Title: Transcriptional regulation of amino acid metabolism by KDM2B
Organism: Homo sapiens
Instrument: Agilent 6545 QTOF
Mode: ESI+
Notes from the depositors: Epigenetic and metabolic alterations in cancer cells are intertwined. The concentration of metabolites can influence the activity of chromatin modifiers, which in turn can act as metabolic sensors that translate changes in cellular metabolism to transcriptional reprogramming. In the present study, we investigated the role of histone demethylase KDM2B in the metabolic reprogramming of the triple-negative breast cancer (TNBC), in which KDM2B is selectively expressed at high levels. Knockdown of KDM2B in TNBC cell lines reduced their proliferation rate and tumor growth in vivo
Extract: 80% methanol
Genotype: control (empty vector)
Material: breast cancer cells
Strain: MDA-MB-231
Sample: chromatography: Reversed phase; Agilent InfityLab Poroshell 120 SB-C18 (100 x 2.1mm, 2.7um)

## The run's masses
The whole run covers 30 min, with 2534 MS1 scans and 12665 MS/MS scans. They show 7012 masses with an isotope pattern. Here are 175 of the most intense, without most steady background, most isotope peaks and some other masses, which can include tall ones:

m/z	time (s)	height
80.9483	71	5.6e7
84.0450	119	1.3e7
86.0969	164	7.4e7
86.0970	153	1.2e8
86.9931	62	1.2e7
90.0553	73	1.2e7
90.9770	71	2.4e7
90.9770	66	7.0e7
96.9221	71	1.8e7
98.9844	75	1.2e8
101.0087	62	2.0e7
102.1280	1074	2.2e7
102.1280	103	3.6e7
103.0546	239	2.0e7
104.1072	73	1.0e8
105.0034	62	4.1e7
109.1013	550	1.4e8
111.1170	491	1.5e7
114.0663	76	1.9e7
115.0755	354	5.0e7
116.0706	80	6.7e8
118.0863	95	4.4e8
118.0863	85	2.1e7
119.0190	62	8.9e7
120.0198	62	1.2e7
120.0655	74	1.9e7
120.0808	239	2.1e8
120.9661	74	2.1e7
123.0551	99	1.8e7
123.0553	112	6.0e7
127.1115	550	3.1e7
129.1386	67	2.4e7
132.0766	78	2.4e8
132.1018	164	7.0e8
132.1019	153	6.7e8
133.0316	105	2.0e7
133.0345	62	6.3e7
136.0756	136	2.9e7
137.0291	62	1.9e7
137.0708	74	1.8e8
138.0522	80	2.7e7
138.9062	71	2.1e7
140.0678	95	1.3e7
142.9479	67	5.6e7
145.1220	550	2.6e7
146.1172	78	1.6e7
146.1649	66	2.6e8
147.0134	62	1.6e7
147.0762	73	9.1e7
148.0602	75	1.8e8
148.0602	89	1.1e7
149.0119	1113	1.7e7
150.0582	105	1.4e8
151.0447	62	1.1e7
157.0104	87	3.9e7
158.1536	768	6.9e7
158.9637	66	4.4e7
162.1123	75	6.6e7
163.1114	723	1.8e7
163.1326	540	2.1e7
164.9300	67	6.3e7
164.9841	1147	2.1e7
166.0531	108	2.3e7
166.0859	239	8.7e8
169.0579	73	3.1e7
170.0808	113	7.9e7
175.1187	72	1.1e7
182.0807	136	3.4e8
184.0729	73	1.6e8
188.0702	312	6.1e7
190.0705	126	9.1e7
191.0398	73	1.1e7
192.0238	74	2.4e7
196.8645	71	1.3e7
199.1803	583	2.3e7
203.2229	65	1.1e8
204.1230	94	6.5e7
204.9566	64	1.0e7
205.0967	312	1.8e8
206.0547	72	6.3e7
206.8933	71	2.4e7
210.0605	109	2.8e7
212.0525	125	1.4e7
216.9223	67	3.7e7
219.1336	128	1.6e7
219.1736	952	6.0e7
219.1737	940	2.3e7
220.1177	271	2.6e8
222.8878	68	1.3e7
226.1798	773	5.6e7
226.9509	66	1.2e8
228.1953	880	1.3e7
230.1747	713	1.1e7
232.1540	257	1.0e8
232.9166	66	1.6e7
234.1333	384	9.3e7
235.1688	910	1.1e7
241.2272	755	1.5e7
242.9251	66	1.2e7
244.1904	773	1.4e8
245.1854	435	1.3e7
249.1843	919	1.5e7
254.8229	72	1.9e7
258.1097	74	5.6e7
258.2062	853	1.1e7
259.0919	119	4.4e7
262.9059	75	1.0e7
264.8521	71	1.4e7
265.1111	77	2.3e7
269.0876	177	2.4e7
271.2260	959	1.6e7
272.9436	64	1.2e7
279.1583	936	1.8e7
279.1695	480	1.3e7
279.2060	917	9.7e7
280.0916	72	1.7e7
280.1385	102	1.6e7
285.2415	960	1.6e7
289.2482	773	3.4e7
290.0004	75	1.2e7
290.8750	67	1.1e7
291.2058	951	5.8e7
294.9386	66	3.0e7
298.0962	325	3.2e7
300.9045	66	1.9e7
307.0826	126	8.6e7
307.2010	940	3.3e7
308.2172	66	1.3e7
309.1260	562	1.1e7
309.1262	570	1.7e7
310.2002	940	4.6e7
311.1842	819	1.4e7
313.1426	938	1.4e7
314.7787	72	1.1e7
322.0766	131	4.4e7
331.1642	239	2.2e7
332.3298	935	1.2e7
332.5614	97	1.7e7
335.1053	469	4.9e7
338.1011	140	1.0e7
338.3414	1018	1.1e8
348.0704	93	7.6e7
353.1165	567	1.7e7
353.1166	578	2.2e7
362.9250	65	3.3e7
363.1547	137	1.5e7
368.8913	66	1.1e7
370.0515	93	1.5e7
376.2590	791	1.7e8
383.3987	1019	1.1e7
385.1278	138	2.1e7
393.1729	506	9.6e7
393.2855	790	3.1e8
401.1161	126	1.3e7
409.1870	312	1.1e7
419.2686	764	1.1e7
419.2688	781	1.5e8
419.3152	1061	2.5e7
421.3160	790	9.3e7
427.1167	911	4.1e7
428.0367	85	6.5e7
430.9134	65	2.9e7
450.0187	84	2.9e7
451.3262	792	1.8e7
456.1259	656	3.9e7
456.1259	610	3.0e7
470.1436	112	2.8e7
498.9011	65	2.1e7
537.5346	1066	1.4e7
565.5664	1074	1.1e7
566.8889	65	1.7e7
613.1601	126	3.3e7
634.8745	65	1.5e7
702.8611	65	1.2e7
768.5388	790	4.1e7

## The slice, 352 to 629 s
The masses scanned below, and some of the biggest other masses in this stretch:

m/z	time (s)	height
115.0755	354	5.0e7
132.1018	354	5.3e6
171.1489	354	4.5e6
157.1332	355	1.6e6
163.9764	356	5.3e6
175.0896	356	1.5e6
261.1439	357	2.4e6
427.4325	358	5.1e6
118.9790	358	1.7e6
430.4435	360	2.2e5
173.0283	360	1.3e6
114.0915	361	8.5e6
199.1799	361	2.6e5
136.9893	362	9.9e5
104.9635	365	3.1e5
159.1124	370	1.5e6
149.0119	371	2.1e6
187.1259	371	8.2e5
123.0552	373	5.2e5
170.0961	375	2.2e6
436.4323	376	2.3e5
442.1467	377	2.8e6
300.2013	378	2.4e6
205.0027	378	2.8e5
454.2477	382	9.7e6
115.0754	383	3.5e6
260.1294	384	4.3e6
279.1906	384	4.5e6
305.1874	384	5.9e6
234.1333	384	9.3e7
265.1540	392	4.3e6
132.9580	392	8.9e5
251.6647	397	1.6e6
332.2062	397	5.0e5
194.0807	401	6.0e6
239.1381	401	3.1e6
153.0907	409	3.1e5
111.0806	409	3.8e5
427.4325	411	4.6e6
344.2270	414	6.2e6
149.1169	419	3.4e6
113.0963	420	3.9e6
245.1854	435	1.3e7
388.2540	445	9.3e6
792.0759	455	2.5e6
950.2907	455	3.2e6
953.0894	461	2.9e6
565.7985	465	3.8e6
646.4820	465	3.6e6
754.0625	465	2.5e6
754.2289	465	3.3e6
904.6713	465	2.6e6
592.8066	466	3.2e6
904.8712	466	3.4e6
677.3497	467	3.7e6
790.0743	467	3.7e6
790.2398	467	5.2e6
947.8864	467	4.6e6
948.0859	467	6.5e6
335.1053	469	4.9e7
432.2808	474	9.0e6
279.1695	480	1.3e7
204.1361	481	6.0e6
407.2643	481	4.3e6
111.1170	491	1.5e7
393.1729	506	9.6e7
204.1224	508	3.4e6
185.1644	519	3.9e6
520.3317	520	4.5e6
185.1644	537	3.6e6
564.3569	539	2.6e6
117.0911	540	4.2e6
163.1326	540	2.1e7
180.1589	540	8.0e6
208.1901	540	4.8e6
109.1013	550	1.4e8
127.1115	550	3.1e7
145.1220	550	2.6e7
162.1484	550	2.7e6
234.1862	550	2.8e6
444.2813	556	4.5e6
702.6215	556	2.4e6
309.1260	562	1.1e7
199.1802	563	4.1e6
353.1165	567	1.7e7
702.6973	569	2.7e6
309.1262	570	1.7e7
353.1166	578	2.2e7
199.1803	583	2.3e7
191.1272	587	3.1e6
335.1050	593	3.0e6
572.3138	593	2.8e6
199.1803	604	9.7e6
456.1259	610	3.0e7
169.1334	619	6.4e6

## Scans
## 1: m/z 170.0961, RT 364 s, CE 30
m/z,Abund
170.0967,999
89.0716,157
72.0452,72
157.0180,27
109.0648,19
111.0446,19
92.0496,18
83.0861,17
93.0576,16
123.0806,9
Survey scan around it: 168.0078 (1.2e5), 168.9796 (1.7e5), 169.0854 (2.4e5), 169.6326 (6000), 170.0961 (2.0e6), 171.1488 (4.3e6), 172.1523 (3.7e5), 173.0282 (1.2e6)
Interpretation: The ion is C12H12N+.

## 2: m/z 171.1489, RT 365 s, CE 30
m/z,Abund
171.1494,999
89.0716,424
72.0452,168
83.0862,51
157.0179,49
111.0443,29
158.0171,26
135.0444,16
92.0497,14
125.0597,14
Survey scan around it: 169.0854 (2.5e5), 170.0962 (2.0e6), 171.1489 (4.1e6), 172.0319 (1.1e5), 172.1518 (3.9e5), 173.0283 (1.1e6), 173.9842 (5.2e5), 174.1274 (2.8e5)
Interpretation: Tentatively 3-Cyclohexyl-1,1-dimethylurea, CN(C)C(=O)NC1CCCCC1 (C9H18N2O, [M+H]+).
Peak formulas, by exact mass: 171.1494 C9H19N2O+ precursor; 89.0716 C3H9N2O+ (C6H10 lost); 83.0862 C6H11+ (C3H8N2O lost); 72.0452 C3H6NO+ (C6H13N lost)
Chance of each structure for C9H18N2O [M+H]+: 3-Cyclohexyl-1,1-dimethylurea, CN(C)C(=O)NC1CCCCC1 0.65; not listed 0.35

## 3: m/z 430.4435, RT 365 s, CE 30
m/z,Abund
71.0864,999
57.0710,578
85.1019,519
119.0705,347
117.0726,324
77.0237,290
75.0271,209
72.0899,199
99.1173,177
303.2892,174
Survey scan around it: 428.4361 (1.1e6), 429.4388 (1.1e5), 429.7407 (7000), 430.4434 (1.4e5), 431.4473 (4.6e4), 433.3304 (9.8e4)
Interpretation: Fragments with one fitting formula: 119.0705 C5H11O3+, 99.1173 C7H15+, 85.1019 C6H13+, 77.0237 C2H5O3+. No confident formula. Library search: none.

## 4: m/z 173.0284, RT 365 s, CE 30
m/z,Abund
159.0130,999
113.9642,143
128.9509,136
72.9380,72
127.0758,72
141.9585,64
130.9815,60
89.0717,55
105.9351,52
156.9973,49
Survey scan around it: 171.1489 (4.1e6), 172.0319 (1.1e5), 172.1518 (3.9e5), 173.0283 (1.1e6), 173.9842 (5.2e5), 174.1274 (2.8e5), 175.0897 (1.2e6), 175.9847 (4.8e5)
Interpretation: Reads as inorganic or metal-containing ion.

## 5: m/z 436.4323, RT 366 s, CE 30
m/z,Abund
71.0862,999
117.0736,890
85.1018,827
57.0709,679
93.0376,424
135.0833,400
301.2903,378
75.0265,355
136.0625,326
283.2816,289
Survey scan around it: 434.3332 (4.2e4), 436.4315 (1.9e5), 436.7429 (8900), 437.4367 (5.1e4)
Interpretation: Fragments with one fitting formula: 136.0625 C5H6N5+, 85.1018 C6H13+, 71.0862 C5H11+. Often a marker: 136.0625 (protonated adenine); isomers are possible. No confident formula. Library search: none.

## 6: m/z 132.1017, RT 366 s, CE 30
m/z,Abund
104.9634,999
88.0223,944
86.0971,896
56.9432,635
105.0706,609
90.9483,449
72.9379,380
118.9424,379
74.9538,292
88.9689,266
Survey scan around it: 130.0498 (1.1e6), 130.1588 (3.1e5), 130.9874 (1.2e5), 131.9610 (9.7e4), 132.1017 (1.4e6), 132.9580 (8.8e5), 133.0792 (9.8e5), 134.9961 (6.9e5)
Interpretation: The ion is C6H14NO2+. Some main peaks are unassigned, so the spectrum may be mixed.

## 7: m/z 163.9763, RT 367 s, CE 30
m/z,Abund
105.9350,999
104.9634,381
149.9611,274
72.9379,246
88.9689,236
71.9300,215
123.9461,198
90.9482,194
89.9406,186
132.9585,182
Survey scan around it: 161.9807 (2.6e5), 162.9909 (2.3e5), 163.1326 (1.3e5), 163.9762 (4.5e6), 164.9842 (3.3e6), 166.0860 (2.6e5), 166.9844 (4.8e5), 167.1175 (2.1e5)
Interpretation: Reads as inorganic or metal-containing ion.

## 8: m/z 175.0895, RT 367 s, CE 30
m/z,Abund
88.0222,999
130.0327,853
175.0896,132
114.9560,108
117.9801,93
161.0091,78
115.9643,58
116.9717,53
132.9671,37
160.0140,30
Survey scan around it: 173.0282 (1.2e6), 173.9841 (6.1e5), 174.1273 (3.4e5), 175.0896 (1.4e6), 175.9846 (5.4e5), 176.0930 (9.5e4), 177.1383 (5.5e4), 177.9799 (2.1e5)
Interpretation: Likely formula C7H14N2OS ([M+H]+, ion C7H15N2OS+).
Peak formulas, by exact mass: 175.0896 C7H15N2OS+ precursor; 130.0327 C5H8NOS+ (C2H7N lost); 88.0222 C3H6NS+ (C4H9NO lost)
Chance of each structure for C7H14N2OS [M+H]+: N,N-dimethylmorpholine-4-carbothioamide, CN(C)C(=S)N1CCOCC1 0.37; not listed 0.63

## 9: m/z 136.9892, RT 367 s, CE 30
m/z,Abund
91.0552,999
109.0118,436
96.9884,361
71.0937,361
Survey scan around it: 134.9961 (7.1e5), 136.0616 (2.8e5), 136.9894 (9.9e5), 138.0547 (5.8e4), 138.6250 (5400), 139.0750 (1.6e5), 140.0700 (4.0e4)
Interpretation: Probably not a sample metabolite as such: iron adduct ion, FeC2H9O3+. This scan alone may not settle the call.

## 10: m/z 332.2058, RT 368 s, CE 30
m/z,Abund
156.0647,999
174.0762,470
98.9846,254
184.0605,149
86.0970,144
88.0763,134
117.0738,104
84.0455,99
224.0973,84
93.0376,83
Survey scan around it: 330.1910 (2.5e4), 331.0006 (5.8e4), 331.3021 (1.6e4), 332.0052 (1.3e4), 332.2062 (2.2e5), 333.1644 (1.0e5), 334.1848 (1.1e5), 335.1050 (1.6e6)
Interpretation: Fragments with one fitting formula: 88.0763 C4H10NO+, 86.0970 C5H12N+. No confident formula. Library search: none.

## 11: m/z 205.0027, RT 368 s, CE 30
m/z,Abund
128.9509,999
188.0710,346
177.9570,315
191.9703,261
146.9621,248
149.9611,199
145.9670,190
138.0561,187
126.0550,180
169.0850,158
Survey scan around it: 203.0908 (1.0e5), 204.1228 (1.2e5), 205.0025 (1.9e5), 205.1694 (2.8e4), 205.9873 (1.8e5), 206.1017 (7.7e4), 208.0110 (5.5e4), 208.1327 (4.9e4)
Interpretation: Probably not a sample metabolite as such: iron adduct ion, FeC5H11NO4+.

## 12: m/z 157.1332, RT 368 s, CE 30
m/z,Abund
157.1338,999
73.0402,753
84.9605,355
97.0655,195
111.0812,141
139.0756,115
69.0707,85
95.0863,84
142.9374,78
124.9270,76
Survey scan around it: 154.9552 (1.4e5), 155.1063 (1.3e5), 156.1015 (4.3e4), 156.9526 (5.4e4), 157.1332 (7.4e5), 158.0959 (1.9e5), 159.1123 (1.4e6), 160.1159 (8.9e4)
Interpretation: Likely formula C8H16N2O ([M+H]+, ion C8H17N2O+).
Peak formulas, by exact mass: 157.1338 C8H17N2O+ precursor; 111.0812 C7H11O+ (CH6N2 lost); 97.0655 C6H9O+ (C2H8N2 lost); 95.0863 C7H11+ (CH6N2O lost); 73.0402 C2H5N2O+ (C6H12 lost); 69.0707 C5H9+ (C3H8N2O lost)

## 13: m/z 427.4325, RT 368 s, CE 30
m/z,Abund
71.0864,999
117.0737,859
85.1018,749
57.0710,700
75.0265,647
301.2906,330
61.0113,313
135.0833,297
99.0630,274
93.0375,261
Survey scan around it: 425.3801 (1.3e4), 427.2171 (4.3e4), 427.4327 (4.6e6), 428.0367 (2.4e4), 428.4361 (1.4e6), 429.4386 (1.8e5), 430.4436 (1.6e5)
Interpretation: Fragments with one fitting formula: 85.1018 C6H13+. No confident formula. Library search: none.

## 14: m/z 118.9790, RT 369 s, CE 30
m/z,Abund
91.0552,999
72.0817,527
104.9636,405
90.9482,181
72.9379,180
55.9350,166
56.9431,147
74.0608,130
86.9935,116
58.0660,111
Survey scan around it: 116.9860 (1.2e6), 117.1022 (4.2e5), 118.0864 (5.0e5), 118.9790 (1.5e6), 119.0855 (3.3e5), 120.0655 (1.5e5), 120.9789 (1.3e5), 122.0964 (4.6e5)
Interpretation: Reads as inorganic or metal-containing ion. This scan alone may not settle the call.

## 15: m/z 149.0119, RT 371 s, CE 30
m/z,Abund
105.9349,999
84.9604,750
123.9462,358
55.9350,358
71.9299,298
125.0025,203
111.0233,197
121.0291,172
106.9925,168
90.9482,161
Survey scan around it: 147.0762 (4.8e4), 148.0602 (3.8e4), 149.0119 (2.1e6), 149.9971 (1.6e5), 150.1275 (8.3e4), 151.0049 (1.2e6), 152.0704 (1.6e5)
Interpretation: Reads as inorganic or metal-containing ion.

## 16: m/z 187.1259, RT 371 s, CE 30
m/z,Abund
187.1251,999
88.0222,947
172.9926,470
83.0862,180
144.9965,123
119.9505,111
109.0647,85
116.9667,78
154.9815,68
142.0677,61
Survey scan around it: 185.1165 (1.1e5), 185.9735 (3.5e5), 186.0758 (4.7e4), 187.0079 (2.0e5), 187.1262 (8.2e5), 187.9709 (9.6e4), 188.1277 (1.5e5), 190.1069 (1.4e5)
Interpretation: Fragments with one fitting formula: 83.0862 C6H11+. No confident formula. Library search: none.

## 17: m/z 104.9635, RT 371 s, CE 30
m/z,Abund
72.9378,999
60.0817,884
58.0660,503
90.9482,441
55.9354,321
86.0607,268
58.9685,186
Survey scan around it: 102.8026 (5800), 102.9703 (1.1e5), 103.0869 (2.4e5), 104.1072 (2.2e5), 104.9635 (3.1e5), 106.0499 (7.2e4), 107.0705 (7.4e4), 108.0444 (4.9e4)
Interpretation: Probably not a sample metabolite as such: iron adduct ion, FeCH5O2+.

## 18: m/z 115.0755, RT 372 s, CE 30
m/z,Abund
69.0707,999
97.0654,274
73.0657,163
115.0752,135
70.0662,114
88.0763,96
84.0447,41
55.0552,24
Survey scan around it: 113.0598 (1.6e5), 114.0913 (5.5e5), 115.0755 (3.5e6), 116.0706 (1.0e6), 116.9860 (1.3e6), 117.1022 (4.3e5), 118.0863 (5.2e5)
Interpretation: Precursor loses H2O to 97.0654, C2H2O to 73.0657, CH2O2 to 69.0707. Fragments with one fitting formula: 97.0654 C6H9O+. No confident formula. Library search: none.

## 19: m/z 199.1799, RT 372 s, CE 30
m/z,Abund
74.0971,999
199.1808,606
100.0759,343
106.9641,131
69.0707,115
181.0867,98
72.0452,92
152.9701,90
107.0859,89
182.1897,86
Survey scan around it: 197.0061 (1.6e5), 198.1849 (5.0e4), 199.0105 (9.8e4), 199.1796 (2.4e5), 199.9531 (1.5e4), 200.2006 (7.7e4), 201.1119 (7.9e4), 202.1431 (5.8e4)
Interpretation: Best ion formula, uncertain: C11H23N2O+. Class: Organic carbonic acids and derivatives.
Peak formulas, by exact mass: 199.1808 C11H23N2O+ precursor; 107.0859 C8H11+; 100.0759 C5H10NO+ (C6H13N lost); 74.0971 C4H12N+; 72.0452 C3H6NO+; 69.0707 C5H9+
Chance of each structure for C11H22N2O [M+H]+: 3-cyclohexyl-1,1-diethylurea, CCN(CC)C(=O)NC1CCCCC1 0.21; not listed 0.79

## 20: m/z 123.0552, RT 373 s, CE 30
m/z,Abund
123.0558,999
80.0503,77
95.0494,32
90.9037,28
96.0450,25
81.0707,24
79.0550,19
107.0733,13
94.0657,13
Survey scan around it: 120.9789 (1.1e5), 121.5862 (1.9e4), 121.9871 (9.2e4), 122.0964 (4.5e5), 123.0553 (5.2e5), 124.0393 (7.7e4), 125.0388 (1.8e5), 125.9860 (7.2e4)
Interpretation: Likely Nicotinamide, NC(=O)c1cccnc1 or a close isomer (C6H6N2O, [M+H]+).

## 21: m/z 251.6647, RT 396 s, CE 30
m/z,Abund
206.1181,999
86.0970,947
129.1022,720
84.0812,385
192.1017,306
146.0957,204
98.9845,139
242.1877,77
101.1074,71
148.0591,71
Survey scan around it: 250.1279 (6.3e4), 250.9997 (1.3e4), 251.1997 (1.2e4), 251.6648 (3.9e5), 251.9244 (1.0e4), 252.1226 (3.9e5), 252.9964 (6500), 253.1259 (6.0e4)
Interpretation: No confident formula. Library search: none. The spectrum may be mixed.

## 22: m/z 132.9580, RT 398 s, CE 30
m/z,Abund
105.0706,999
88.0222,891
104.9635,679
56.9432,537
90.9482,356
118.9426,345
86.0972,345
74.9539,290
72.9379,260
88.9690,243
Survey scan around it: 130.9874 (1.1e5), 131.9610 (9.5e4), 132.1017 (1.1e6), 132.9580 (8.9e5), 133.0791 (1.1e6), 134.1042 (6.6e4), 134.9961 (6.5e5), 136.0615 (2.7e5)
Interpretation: Reads as inorganic or metal-containing ion. The spectrum may be mixed.

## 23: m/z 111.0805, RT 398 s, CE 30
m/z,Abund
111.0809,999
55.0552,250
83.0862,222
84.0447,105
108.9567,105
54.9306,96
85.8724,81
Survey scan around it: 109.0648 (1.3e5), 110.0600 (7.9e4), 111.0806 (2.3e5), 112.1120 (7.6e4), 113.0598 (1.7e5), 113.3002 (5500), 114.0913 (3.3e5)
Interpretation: Best ion formula, uncertain: C7H11O+.
Peak formulas, by exact mass: 111.0809 C7H11O+ precursor; 83.0862 C6H11+ (CO lost); 55.0552 C4H7+ (C3H4O lost)
Chance of each structure for C7H10O [M+H]+: 2,3-dimethylpenta-3,4-dienal, C=C=C(C)C(C)C=O 0.14; hepta-5,6-dienal, C=C=CCCCC=O 0.04; not listed 0.82

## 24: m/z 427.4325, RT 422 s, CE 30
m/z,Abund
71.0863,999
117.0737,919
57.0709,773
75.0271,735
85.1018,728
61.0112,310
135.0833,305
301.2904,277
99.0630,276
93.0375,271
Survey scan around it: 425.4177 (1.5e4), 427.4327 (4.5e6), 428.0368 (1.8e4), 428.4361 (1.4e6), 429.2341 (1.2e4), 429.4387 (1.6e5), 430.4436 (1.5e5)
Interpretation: Fragments with one fitting formula: 85.1018 C6H13+. No confident formula. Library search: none.

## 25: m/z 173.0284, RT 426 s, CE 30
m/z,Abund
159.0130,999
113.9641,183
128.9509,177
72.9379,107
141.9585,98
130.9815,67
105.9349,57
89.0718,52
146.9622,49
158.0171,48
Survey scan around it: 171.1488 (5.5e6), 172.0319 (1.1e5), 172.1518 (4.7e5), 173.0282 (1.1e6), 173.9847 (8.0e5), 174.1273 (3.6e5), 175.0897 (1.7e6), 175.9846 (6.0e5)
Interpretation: Reads as inorganic or metal-containing ion.

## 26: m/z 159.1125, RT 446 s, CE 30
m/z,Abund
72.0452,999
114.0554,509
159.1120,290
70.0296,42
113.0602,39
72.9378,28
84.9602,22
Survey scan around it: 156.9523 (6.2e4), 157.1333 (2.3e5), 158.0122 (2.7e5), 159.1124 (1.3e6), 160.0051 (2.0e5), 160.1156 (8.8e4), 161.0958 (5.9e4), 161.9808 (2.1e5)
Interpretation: [M+H]+ of C7H14N2O2; a weak lead is N,N-dimethylmorpholine-4-carboxamide, CN(C)C(=O)N1CCOCC1 or something close to it.
Peak formulas, by exact mass: 159.1120 C7H15N2O2+ precursor; 114.0554 C5H8NO2+ (C2H7N lost); 72.0452 C3H6NO+ (C4H9NO lost); 70.0296 C3H4NO+ (C4H11NO lost)
Chance of each structure for C7H14N2O2 [M+H]+: N,N-dimethylmorpholine-4-carboxamide, CN(C)C(=O)N1CCOCC1 0.40; not listed 0.60

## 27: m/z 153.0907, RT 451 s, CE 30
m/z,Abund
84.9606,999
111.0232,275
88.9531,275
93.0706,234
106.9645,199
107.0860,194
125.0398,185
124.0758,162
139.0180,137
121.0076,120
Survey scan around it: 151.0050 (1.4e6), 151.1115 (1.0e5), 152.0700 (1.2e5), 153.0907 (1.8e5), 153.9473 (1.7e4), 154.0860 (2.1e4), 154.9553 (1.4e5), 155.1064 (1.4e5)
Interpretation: Likely formula C9H12O2 ([M+H]+, ion C9H13O2+). Some main peaks are unassigned, so the spectrum may be mixed.

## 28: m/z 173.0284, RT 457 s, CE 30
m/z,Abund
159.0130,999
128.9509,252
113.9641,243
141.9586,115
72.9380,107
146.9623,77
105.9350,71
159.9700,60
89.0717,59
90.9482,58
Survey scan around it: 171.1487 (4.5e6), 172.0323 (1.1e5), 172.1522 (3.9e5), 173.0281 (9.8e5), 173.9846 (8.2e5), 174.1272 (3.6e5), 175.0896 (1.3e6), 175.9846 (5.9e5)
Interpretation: Reads as inorganic or metal-containing ion.

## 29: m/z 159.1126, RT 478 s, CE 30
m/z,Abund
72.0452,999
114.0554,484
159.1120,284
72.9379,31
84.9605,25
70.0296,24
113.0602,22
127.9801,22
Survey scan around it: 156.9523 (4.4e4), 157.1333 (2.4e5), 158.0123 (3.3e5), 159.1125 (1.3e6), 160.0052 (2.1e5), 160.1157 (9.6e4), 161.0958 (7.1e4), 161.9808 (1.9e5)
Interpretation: [M+H]+ of C7H14N2O2; a weak lead is N,N-dimethylmorpholine-4-carboxamide, CN(C)C(=O)N1CCOCC1 or something close to it.
Peak formulas, by exact mass: 159.1120 C7H15N2O2+ precursor; 114.0554 C5H8NO2+ (C2H7N lost); 72.0452 C3H6NO+ (C4H9NO lost)
Chance of each structure for C7H14N2O2 [M+H]+: N,N-dimethylmorpholine-4-carboxamide, CN(C)C(=O)N1CCOCC1 0.40; not listed 0.60

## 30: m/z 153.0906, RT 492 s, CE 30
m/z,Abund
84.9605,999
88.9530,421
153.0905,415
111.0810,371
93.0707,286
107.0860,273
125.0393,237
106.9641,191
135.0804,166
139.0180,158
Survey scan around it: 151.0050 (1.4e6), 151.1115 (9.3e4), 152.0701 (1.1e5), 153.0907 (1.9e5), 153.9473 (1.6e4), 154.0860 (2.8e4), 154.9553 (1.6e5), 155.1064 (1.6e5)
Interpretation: Likely formula C9H12O2 ([M+H]+, ion C9H13O2+). Some main peaks are unassigned, so the spectrum may be mixed.

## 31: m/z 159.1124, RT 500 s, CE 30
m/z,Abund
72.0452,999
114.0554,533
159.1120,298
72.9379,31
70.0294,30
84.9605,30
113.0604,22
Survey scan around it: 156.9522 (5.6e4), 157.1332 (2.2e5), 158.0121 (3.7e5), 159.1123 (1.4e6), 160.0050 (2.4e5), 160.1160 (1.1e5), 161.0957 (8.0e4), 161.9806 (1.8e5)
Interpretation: Tentatively N,N-dimethylmorpholine-4-carboxamide, CN(C)C(=O)N1CCOCC1 (C7H14N2O2, [M+H]+).
Peak formulas, by exact mass: 159.1120 C7H15N2O2+ precursor; 114.0554 C5H8NO2+ (C2H7N lost); 72.0452 C3H6NO+ (C4H9NO lost)
Chance of each structure for C7H14N2O2 [M+H]+: N,N-dimethylmorpholine-4-carboxamide, CN(C)C(=O)N1CCOCC1 0.55; not listed 0.45

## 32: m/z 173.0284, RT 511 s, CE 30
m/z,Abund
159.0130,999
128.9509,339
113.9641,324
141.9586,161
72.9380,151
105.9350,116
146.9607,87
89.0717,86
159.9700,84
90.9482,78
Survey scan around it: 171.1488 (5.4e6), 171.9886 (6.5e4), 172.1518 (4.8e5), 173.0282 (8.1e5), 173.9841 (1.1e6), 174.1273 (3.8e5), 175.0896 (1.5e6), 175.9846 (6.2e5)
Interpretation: Reads as inorganic or metal-containing ion.

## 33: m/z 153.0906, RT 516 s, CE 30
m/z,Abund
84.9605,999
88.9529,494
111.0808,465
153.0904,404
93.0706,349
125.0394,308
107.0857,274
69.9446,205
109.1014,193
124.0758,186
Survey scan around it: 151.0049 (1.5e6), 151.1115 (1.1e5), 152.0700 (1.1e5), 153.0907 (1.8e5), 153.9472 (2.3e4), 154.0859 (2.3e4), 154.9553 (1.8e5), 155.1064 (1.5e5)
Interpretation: Likely formula C9H12O2 ([M+H]+, ion C9H13O2+). Some main peaks are unassigned, so the spectrum may be mixed.

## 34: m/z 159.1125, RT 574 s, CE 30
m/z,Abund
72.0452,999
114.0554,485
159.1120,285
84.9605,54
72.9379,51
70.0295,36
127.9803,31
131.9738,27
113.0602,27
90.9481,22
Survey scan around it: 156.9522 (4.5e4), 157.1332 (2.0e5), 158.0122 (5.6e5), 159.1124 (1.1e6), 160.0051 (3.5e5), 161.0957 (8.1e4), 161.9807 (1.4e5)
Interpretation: Tentatively N,N-dimethylmorpholine-4-carboxamide, CN(C)C(=O)N1CCOCC1 (C7H14N2O2, [M+H]+).
Peak formulas, by exact mass: 159.1120 C7H15N2O2+ precursor; 114.0554 C5H8NO2+ (C2H7N lost); 72.0452 C3H6NO+ (C4H9NO lost)
Chance of each structure for C7H14N2O2 [M+H]+: N,N-dimethylmorpholine-4-carboxamide, CN(C)C(=O)N1CCOCC1 0.55; not listed 0.45

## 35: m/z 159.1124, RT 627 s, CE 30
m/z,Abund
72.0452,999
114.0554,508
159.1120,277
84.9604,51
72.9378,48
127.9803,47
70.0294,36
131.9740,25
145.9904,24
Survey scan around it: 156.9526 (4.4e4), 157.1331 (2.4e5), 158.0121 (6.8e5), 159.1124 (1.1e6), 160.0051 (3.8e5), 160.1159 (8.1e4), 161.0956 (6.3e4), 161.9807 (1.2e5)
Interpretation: Tentatively N,N-dimethylmorpholine-4-carboxamide, CN(C)C(=O)N1CCOCC1 (C7H14N2O2, [M+H]+).
Peak formulas, by exact mass: 159.1120 C7H15N2O2+ precursor; 114.0554 C5H8NO2+ (C2H7N lost); 72.0452 C3H6NO+ (C4H9NO lost)
Chance of each structure for C7H14N2O2 [M+H]+: N,N-dimethylmorpholine-4-carboxamide, CN(C)C(=O)N1CCOCC1 0.55; not listed 0.45

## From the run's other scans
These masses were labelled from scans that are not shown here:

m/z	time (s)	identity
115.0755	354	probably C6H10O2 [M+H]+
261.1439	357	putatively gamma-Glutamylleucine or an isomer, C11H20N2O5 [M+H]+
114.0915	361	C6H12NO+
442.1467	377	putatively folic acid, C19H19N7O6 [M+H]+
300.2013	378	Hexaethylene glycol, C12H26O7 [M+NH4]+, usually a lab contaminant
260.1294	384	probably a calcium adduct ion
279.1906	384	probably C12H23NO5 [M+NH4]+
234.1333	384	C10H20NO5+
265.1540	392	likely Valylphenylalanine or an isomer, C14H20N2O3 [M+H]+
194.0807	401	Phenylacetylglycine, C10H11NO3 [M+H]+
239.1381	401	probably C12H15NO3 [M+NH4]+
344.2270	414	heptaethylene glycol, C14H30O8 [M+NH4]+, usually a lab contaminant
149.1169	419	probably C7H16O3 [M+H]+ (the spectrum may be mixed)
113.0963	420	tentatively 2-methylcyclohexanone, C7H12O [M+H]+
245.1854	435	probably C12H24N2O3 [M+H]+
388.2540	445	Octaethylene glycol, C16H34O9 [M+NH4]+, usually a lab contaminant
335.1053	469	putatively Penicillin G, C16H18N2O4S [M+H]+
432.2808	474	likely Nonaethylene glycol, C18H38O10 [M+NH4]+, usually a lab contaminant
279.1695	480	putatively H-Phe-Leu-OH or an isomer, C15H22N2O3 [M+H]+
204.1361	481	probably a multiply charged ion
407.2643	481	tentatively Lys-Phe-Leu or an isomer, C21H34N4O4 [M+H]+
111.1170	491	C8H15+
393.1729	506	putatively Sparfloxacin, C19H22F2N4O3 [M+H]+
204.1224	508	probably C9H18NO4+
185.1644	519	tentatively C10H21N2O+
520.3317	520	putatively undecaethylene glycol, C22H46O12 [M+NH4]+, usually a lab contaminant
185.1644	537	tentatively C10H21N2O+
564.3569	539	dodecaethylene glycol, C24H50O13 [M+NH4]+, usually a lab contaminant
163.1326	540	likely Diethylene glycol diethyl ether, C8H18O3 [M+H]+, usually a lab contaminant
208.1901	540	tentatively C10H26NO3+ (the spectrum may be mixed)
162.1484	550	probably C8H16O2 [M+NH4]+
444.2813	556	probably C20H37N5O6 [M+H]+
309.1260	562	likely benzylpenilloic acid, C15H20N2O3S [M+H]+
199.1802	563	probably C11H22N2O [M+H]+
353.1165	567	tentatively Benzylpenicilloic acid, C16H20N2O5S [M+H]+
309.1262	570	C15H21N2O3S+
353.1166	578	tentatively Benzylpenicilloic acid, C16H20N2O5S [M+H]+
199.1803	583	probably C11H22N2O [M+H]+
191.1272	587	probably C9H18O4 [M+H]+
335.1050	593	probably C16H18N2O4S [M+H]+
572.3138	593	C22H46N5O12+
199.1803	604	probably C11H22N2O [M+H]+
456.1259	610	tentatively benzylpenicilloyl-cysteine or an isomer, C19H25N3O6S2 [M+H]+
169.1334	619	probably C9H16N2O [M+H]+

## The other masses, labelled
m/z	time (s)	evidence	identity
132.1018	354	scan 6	probably C6H14NO2+ (the spectrum may be mixed)
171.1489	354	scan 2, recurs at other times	tentatively 3-Cyclohexyl-1,1-dimethylurea, C9H18N2O [M+H]+ (perhaps background, or a peak's tail)
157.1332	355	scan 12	probably C8H16N2O [M+H]+
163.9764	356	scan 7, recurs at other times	probably an inorganic or metal-containing ion (perhaps background, or a peak's tail)
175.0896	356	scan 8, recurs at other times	probably C7H14N2OS [M+H]+ (perhaps background, or a peak's tail)
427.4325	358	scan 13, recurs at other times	no label (perhaps background, or a peak's tail)
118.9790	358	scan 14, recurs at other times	probably an inorganic or metal-containing ion (perhaps background, or a peak's tail)
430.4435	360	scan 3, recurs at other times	no label (perhaps background, or a peak's tail)
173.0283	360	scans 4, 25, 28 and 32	probably an inorganic or metal-containing ion
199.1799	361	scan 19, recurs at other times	tentatively C11H23N2O+ (perhaps background, or a peak's tail)
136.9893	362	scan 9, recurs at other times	probably an iron adduct ion (perhaps background, or a peak's tail)
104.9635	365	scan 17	probably an iron adduct ion
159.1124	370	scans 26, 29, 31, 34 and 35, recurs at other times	tentatively N,N-dimethylmorpholine-4-carboxamide or an isomer, C7H14N2O2 [M+H]+ (perhaps background, or a peak's tail)
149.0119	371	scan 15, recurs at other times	probably an inorganic or metal-containing ion (perhaps background, or a peak's tail)
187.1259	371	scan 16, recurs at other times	no label (perhaps background, or a peak's tail)
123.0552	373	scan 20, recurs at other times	likely Nicotinamide or an isomer, C6H6N2O [M+H]+ (perhaps background, or a peak's tail)
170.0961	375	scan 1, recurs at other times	probably C12H12N+ (perhaps background, or a peak's tail)
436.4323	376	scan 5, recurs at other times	no label (perhaps background, or a peak's tail)
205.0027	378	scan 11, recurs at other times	probably an iron adduct ion (perhaps background, or a peak's tail)
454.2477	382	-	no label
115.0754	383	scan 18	no label
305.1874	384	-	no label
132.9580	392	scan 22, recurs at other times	probably an inorganic or metal-containing ion (perhaps background, or a peak's tail)
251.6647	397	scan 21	no label
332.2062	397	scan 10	no label
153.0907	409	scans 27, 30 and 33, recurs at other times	probably C9H12O2 [M+H]+ (the spectrum may be mixed) (perhaps background, or a peak's tail)
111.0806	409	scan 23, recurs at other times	tentatively C7H11O+ (perhaps background, or a peak's tail)
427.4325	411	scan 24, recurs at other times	no label (perhaps background, or a peak's tail)
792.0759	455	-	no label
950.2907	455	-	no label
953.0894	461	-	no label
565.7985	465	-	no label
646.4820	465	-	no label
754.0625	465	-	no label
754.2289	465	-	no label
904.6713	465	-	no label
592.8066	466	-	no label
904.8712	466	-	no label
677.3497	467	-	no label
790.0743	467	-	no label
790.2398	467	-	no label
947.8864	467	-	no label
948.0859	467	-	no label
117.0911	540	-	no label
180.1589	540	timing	probably [M+NH4]+ of the molecule that gives 163.1326 (likely Diethylene glycol diethyl ether), usually a lab contaminant
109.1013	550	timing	probably [M+H-2H2O]+ of the molecule that gives 162.1484 (C8H16O2)
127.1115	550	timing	probably [M+H-H2O]+ of the molecule that gives 162.1484 (C8H16O2)
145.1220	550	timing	probably [M+H]+ of the molecule that gives 162.1484 (C8H16O2)
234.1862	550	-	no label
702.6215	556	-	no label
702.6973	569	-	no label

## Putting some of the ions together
- At 540 s, 2 masses probably come from one molecule, likely Diethylene glycol diethyl ether (C8H18O3), usually a lab contaminant: 163.1326 [M+H]+ and 180.1589 [M+NH4]+.
- At 550 s, 4 masses probably come from one molecule, C8H16O2: 162.1484 [M+NH4]+, 145.1220 [M+H]+, 127.1115 [M+H-H2O]+ and 109.1013 [M+H-2H2O]+.